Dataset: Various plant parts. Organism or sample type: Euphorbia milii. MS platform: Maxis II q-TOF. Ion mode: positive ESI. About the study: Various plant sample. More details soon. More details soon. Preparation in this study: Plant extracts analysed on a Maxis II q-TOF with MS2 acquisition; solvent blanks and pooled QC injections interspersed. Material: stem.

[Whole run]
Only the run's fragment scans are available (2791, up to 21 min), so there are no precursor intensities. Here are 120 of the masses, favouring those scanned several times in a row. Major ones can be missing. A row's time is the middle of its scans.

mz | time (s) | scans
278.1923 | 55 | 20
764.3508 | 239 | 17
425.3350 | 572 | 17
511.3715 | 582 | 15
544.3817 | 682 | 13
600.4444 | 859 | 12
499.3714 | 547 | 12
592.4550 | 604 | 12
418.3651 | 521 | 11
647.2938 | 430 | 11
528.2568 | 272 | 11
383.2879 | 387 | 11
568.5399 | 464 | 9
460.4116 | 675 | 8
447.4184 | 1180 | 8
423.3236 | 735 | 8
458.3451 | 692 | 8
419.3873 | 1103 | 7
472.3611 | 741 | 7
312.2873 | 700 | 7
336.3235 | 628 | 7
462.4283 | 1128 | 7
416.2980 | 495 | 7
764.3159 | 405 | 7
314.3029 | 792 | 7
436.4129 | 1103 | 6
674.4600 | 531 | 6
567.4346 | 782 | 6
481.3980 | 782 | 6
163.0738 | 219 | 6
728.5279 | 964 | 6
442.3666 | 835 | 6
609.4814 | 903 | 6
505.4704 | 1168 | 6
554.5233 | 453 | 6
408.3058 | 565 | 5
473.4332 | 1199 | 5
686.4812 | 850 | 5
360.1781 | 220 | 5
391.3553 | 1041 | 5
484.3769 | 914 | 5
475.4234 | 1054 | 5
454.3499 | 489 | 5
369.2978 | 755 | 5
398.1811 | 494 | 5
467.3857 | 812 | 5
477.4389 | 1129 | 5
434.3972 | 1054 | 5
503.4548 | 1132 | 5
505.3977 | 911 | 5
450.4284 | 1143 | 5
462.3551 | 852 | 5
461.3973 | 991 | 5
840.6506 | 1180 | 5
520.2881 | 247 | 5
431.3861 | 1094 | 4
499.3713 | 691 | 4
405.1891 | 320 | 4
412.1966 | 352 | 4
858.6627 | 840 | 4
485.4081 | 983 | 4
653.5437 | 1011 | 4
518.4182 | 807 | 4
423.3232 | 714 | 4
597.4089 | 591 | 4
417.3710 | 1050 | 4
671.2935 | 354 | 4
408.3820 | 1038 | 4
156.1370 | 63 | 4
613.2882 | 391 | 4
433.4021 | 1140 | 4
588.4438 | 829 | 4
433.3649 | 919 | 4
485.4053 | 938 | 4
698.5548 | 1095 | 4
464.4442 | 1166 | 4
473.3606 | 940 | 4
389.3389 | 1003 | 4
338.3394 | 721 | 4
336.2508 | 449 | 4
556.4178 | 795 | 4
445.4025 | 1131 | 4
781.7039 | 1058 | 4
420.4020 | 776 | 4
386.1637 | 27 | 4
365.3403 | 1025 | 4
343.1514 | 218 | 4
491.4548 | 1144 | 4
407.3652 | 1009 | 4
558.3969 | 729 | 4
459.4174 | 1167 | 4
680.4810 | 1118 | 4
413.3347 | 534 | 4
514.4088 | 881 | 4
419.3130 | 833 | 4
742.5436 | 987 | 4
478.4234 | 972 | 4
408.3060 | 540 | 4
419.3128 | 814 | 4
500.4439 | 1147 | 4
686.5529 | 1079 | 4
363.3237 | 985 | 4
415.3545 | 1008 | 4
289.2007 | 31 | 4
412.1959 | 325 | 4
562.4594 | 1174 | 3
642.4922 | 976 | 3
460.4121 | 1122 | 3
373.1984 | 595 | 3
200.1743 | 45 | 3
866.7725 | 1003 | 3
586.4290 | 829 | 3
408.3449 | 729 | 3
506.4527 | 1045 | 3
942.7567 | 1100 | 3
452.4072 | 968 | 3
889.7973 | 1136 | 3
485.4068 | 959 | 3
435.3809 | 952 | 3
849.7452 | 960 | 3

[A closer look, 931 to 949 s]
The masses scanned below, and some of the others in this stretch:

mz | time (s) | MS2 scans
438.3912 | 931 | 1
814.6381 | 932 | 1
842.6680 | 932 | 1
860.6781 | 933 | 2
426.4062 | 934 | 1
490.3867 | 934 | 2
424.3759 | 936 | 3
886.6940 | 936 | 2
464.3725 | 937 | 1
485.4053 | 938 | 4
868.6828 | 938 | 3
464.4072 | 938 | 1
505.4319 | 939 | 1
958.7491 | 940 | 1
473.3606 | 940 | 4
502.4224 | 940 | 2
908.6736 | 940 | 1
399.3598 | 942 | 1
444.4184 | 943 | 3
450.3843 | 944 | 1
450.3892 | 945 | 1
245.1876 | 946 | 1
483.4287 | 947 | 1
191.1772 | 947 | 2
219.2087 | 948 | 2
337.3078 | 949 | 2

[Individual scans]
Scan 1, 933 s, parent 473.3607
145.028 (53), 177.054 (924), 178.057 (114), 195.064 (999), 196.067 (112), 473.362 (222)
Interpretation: Ion formula probably C30H49O4+.
Assigned peaks: 473.362: precursor; 195.064: C10H11O4+; 177.054: C10H9O3+; 145.028: C9H5O2+

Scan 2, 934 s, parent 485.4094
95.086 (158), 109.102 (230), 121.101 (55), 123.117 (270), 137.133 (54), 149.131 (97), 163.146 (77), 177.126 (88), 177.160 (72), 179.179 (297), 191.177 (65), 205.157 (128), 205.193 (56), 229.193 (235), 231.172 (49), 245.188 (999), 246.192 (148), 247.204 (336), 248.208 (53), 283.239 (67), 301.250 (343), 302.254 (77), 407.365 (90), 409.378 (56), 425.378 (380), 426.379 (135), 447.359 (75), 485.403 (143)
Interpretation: Fragments with one fitting formula: 137.133 C10H17+, 109.102 C8H13+, 95.086 C7H11+.

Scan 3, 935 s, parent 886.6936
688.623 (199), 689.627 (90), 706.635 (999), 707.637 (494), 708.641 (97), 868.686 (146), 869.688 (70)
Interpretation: Likely the lipid HexCer 44:2;O5 (C50H95NO11, [M+H]+).
Assigned peaks: 868.686: C50H94NO10+; 706.635: C44H84NO5+; 688.623: C44H82NO4+

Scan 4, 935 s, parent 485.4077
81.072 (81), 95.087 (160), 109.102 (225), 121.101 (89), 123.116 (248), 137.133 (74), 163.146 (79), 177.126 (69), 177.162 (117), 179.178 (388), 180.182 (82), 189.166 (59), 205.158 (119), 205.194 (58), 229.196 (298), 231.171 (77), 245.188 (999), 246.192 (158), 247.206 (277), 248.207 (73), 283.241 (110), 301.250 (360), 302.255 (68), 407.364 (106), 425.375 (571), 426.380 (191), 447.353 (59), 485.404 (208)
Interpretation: Tentative formulas, best first: C31H53N2O2+, score 0.19. Precursor loses C6H6 to 407.364. Fragments with one fitting formula: 137.133 C10H17+, 109.102 C8H13+, 95.087 C7H11+.

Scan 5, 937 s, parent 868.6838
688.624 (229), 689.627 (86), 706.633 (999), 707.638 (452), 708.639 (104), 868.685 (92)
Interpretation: Elutes with scan 3, and the two masses fit one molecule, C50H95NO11, as [M+H]+ there and [M+H-H2O]+ here. So this ion is probably C50H94NO10+.
Assigned peaks: 868.685: precursor; 706.633: C44H84NO5+; 688.624: C44H82NO4+

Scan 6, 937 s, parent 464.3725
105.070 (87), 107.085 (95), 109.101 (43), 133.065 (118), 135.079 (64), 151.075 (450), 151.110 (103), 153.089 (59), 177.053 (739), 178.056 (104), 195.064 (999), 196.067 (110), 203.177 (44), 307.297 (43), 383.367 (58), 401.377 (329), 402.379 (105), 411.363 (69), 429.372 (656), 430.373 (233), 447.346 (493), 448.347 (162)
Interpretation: Likely formula C28H46O4 ([M+NH4]+, ion C28H50NO4+).
Assigned peaks: 447.346: C28H47O4+; 307.297: C21H39O+; 203.177: C15H23+; 195.064: C10H11O4+; 177.053: C10H9O3+; 153.089: C9H13O2+; 151.110: C10H15O+; 151.075: C9H11O2+; 135.079: C9H11O+; 133.065: C9H9O+; 109.101: C8H13+; 107.085: C8H11+; 105.070: C8H9+

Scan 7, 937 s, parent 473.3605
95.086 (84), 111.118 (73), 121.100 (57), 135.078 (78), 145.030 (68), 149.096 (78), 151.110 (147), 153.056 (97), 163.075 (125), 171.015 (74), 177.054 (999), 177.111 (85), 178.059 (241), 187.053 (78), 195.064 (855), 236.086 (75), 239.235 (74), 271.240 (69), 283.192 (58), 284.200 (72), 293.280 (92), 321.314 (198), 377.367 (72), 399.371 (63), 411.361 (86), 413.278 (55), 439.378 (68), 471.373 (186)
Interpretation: Ion formula probably C30H49O4+.
Assigned peaks: 411.361: C29H47O+; 321.314: C22H41O+; 293.280: C20H37O+; 283.192: C16H27O4+; 271.240: C20H31+; 239.235: C16H31O+; 195.064: C10H11O4+; 177.054: C10H9O3+; 163.075: C10H11O2+; 153.056: C8H9O3+; 151.110: C10H15O+; 149.096: C10H13O+; 121.100: C9H13+; 111.118: C8H15+; 95.086: C7H11+

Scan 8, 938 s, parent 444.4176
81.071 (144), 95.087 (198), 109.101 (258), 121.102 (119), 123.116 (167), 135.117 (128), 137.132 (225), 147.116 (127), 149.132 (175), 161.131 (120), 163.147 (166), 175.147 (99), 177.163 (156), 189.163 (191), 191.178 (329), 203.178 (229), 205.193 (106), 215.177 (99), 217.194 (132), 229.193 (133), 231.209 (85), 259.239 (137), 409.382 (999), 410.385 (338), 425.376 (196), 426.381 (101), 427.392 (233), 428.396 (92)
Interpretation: Likely formula C30H50O ([M+NH4]+, ion C30H54NO+).
Assigned peaks: 427.392: C30H51O+; 409.382: C30H49+; 259.239: C19H31+; 231.209: C17H27+; 229.193: C17H25+; 217.194: C16H25+; 215.177: C16H23+; 205.193: C15H25+; 203.178: C15H23+; 191.178: C14H23+; 189.163: C14H21+; 177.163: C13H21+; 175.147: C13H19+; 163.147: C12H19+; 161.131: C12H17+; 149.132: C11H17+; 147.116: C11H15+; 137.132: C10H17+; 135.117: C10H15+; 123.116: C9H15+; 121.102: C9H13+; 109.101: C8H13+; 95.087: C7H11+; 81.071: C6H9+

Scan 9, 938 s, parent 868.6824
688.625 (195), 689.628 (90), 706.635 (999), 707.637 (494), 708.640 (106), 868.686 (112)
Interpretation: Appears at about the same time as scan 3, and the two masses fit one molecule, C50H95NO11, as [M+H]+ there and [M+H-H2O]+ here. So this ion is probably C50H94NO10+.
Assigned peaks: 868.686: precursor; 706.635: C44H84NO5+; 688.625: C44H82NO4+

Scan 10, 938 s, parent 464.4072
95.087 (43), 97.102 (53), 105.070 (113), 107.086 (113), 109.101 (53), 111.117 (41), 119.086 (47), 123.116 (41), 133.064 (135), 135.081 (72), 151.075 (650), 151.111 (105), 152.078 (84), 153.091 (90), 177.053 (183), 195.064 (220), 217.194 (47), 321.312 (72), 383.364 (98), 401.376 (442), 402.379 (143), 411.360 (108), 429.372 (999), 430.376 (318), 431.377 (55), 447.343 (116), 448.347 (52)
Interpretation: Tentative formulas, best first: C29H54NO3+, score 0.44. Precursor loses H2O + NH3 to 429.372. Fragments with one fitting formula: 97.102 C7H13+.

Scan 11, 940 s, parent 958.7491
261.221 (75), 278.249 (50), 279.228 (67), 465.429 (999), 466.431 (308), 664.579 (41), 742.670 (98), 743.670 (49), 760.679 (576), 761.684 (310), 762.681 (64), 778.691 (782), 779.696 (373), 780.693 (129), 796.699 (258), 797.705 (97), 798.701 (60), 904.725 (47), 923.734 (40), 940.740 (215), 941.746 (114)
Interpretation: Precursor loses H2O to 940.740, C6H10O5 to 796.699, C6H12O6 to 778.691.

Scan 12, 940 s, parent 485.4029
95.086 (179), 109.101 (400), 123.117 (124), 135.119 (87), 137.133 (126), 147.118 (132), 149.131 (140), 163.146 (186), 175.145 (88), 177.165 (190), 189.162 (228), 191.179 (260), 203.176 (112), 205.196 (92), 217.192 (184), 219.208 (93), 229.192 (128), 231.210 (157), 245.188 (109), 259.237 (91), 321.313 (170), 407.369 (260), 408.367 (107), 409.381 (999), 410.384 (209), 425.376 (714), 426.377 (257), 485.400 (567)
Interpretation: Likely formula C32H52O3 ([M+H]+, ion C32H53O3+). This scan alone may not settle the call.
Assigned peaks: 485.400: precursor; 425.376: C30H49O+; 409.381: C30H49+; 407.369: C30H47+; 321.313: C22H41O+; 245.188: C17H25O+; 231.210: C17H27+; 219.208: C16H27+; 205.196: C15H25+; 191.179: C14H23+; 189.162: C14H21+; 177.165: C13H21+; 163.146: C12H19+; 149.131: C11H17+; 147.118: C11H15+; 137.133: C10H17+; 123.117: C9H15+; 109.101: C8H13+; 95.086: C7H11+

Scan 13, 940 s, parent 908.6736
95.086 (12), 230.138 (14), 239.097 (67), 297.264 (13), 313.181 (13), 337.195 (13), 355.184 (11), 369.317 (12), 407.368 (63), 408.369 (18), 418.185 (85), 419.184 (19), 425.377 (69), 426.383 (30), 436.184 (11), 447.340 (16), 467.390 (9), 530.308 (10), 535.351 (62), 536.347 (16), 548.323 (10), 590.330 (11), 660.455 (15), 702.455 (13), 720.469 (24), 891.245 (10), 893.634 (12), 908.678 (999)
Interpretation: Comes out with scan 3, and together they fit one molecule, C50H95NO11, as [M+H]+ there and [M+Na]+ here. So this ion is probably C50H95NNaO11+.
Assigned peaks: 908.678: precursor; 536.347: C26H50NO10+; 535.351: C27H51O10+; 447.340: C26H48NaO4+; 369.317: C26H41O+; 313.181: C20H25O3+; 95.086: C7H11+

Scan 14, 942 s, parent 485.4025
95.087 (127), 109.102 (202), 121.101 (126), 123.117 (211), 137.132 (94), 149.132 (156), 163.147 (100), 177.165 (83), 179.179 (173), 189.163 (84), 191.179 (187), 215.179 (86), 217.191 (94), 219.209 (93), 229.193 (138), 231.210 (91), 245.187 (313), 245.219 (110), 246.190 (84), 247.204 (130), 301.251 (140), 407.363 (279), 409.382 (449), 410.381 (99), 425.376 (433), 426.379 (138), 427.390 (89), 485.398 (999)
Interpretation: Ion formula probably C32H53O3+. Likely class: Prenol lipids.
Assigned peaks: 485.398: precursor; 427.390: C30H51O+; 425.376: C30H49O+; 409.382: C30H49+; 407.363: C30H47+; 301.251: C21H33O+; 247.204: C17H27O+; 245.187: C17H25O+; 231.210: C17H27+; 229.193: C17H25+; 219.209: C16H27+; 215.179: C16H23+; 191.179: C14H23+; 189.163: C14H21+; 179.179: C13H23+; 177.165: C13H21+; 163.147: C12H19+; 149.132: C11H17+; 137.132: C10H17+; 123.117: C9H15+; 121.101: C9H13+; 109.102: C8H13+; 95.087: C7H11+

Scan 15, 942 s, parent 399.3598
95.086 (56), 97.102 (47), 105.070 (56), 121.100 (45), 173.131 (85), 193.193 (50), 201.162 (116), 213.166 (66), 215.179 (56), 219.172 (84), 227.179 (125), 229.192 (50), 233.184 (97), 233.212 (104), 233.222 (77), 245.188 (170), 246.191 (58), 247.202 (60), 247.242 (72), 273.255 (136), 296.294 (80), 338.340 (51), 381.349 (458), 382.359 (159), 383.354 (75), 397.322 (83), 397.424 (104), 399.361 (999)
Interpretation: Ion formula probably C28H47O+.
Assigned peaks: 399.361: precursor; 381.349: C28H45+; 273.255: C20H33+; 247.242: C18H31+; 245.188: C17H25O+; 229.192: C17H25+; 227.179: C17H23+; 219.172: C15H23O+; 215.179: C16H23+; 213.166: C16H21+; 201.162: C15H21+; 193.193: C14H25+; 173.131: C13H17+; 121.100: C9H13+; 105.070: C8H9+; 97.102: C7H13+; 95.086: C7H11+
Possible structures for C28H46O [M+H]+ (probability): C=C(CCC(C)C1CCC2C3CCC4CC(O)CCC45CC35CCC12C)C(C)C: 0.10; episterol, C=C(CCC(C)C1CCC2C3=CCC4CC(O)CCC4(C)C3CCC21C)C(C)C: 0.10; fecosterol, C=C(CCC(C)C1CCC2C3=C(CCC21C)C1(C)CCC(O)CC1CC3)C(C)C: 0.08; C=C(C)C(C)CCC(C)C1CCC2C3CCC4CC(O)CCC45CC35CCC12C: 0.04; none of these: 0.68

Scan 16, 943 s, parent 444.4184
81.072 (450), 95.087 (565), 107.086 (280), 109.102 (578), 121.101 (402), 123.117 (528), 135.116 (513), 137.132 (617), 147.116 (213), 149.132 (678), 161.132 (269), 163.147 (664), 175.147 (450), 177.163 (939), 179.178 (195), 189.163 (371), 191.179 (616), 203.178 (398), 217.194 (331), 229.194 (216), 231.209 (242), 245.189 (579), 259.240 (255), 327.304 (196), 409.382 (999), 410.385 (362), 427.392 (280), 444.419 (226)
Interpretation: Likely formula C30H50O ([M+NH4]+, ion C30H54NO+). Likely class: Prenol lipids.
Assigned peaks: 444.419: precursor; 427.392: C30H51O+; 409.382: C30H49+; 327.304: C24H39+; 259.240: C19H31+; 245.189: C17H25O+; 231.209: C17H27+; 229.194: C17H25+; 217.194: C16H25+; 203.178: C15H23+; 191.179: C14H23+; 189.163: C14H21+; 179.178: C13H23+; 177.163: C13H21+; 175.147: C13H19+; 163.147: C12H19+; 161.132: C12H17+; 149.132: C11H17+; 147.116: C11H15+; 137.132: C10H17+; 135.116: C10H15+; 123.117: C9H15+; 121.101: C9H13+; 109.102: C8H13+; 107.086: C8H11+; 95.087: C7H11+

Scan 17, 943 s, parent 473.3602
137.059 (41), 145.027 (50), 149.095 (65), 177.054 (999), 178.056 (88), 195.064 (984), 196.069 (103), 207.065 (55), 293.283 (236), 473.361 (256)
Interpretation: Likely formula C30H48O4 ([M+H]+, ion C30H49O4+).
Assigned peaks: 473.361: precursor; 293.283: C20H37O+; 207.065: C11H11O4+; 195.064: C10H11O4+; 177.054: C10H9O3+; 149.095: C10H13O+; 145.027: C9H5O2+; 137.059: C8H9O2+
Possible structures for C30H48O4 [M+H]+ (probability): COc1cc(C=CC(=O)OCC=C(C)CCCC(C)CCCC(C)CCCC(C)C)ccc1O (in silico): 0.16; CCCCCCCCC=CCCCCCCCCCCOC(=O)C=Cc1ccc(O)c(OC)c1: 0.16; none of these: 0.68

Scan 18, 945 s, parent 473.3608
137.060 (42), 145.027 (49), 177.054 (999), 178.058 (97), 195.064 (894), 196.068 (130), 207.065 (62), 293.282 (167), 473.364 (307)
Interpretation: Likely formula C30H48O4 ([M+H]+, ion C30H49O4+).
Assigned peaks: 473.364: precursor; 293.282: C20H37O+; 207.065: C11H11O4+; 195.064: C10H11O4+; 177.054: C10H9O3+; 145.027: C9H5O2+; 137.060: C8H9O2+
Possible structures for C30H48O4 [M+H]+ (probability): COc1cc(C=CC(=O)OCC=C(C)CCCC(C)CCCC(C)CCCC(C)C)ccc1O (in silico): 0.16; CCCCCCCCC=CCCCCCCCCCCOC(=O)C=Cc1ccc(O)c(OC)c1: 0.16; none of these: 0.68

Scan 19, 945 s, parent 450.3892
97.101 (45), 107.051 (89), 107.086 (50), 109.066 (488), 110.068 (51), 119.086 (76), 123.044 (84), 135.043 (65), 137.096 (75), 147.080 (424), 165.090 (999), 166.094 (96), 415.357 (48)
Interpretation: Tentative formulas, best first: C28H52NO3+, score 0.28. Fragments with one fitting formula: 107.086 C8H11+.

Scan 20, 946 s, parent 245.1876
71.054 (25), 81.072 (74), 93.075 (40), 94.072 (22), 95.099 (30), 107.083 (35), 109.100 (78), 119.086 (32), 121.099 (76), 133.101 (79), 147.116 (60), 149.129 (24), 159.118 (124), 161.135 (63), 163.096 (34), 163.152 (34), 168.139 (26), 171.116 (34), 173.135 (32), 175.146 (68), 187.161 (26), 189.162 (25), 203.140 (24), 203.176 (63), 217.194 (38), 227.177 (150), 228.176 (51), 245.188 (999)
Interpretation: Ion formula probably C17H25O+.
Assigned peaks: 245.188: precursor; 227.177: C17H23+; 217.194: C16H25+; 189.162: C14H21+; 175.146: C13H19+; 171.116: C13H15+; 159.118: C12H15+; 147.116: C11H15+; 133.101: C10H13+; 121.099: C9H13+; 119.086: C9H11+; 109.100: C8H13+

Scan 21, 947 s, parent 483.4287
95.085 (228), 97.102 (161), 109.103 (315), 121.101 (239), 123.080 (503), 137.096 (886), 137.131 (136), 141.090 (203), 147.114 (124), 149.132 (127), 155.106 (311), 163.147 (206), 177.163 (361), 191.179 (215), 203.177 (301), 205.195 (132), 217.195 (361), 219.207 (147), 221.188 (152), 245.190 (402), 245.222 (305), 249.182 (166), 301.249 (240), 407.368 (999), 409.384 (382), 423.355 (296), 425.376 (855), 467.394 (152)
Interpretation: Ion formula probably C32H55N2O+. This ion alone may not settle the call.
Assigned peaks: 467.394: C31H51N2O+; 425.376: C30H49O+; 409.384: C30H49+; 407.368: C30H47+; 301.249: C21H33O+; 245.190: C17H25O+; 221.188: C15H25O+; 217.195: C16H25+; 205.195: C15H25+; 191.179: C14H23+; 177.163: C13H21+; 163.147: C12H19+; 149.132: C11H17+; 137.131: C10H17+; 137.096: C9H13O+; 123.080: C8H11O+; 121.101: C9H13+; 109.103: C8H13+; 97.102: C7H13+; 95.085: C7H11+

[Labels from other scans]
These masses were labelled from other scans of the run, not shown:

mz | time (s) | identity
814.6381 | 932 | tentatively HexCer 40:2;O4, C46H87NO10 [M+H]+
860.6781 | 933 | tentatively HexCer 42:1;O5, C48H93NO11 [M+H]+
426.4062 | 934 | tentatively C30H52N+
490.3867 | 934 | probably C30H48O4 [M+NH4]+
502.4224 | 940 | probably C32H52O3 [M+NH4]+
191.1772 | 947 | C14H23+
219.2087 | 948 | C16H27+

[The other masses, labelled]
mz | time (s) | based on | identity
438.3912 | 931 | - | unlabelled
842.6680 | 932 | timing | probably [M+H-H2O]+ of the molecule that gives 860.6781 (tentatively HexCer 42:1;O5)
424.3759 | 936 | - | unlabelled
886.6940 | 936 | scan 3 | likely HexCer 44:2;O5, C50H95NO11 [M+H]+
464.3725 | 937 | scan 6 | probably C28H46O4 [M+NH4]+
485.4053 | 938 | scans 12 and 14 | probably C32H52O3 [M+H]+
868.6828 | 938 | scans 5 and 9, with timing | probably [M+H-H2O]+ of the molecule that gives 886.6940 (likely HexCer 44:2;O5)
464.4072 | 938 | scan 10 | unlabelled
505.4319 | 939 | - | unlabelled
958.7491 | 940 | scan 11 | unlabelled
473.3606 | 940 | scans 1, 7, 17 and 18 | probably C30H48O4 [M+H]+
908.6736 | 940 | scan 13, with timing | probably [M+Na]+ of the molecule that gives 886.6940 (likely HexCer 44:2;O5)
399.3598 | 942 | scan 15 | tentatively C28H47O+
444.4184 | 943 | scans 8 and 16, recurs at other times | probably C30H50O [M+NH4]+ (perhaps background, or a peak's tail)
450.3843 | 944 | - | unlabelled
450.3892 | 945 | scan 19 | unlabelled
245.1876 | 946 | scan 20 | tentatively C17H25O+
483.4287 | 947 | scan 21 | tentatively C32H55N2O+
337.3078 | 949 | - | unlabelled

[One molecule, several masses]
- At 933 s, 2 masses probably come from one molecule, tentatively HexCer 42:1;O5 (C48H93NO11): 860.6781 [M+H]+ and 842.6680 [M+H-H2O]+.
- At 936 s, 3 masses probably come from one molecule, likely HexCer 44:2;O5 (C50H95NO11): 886.6940 [M+H]+, 908.6736 [M+Na]+ and 868.6828 [M+H-H2O]+.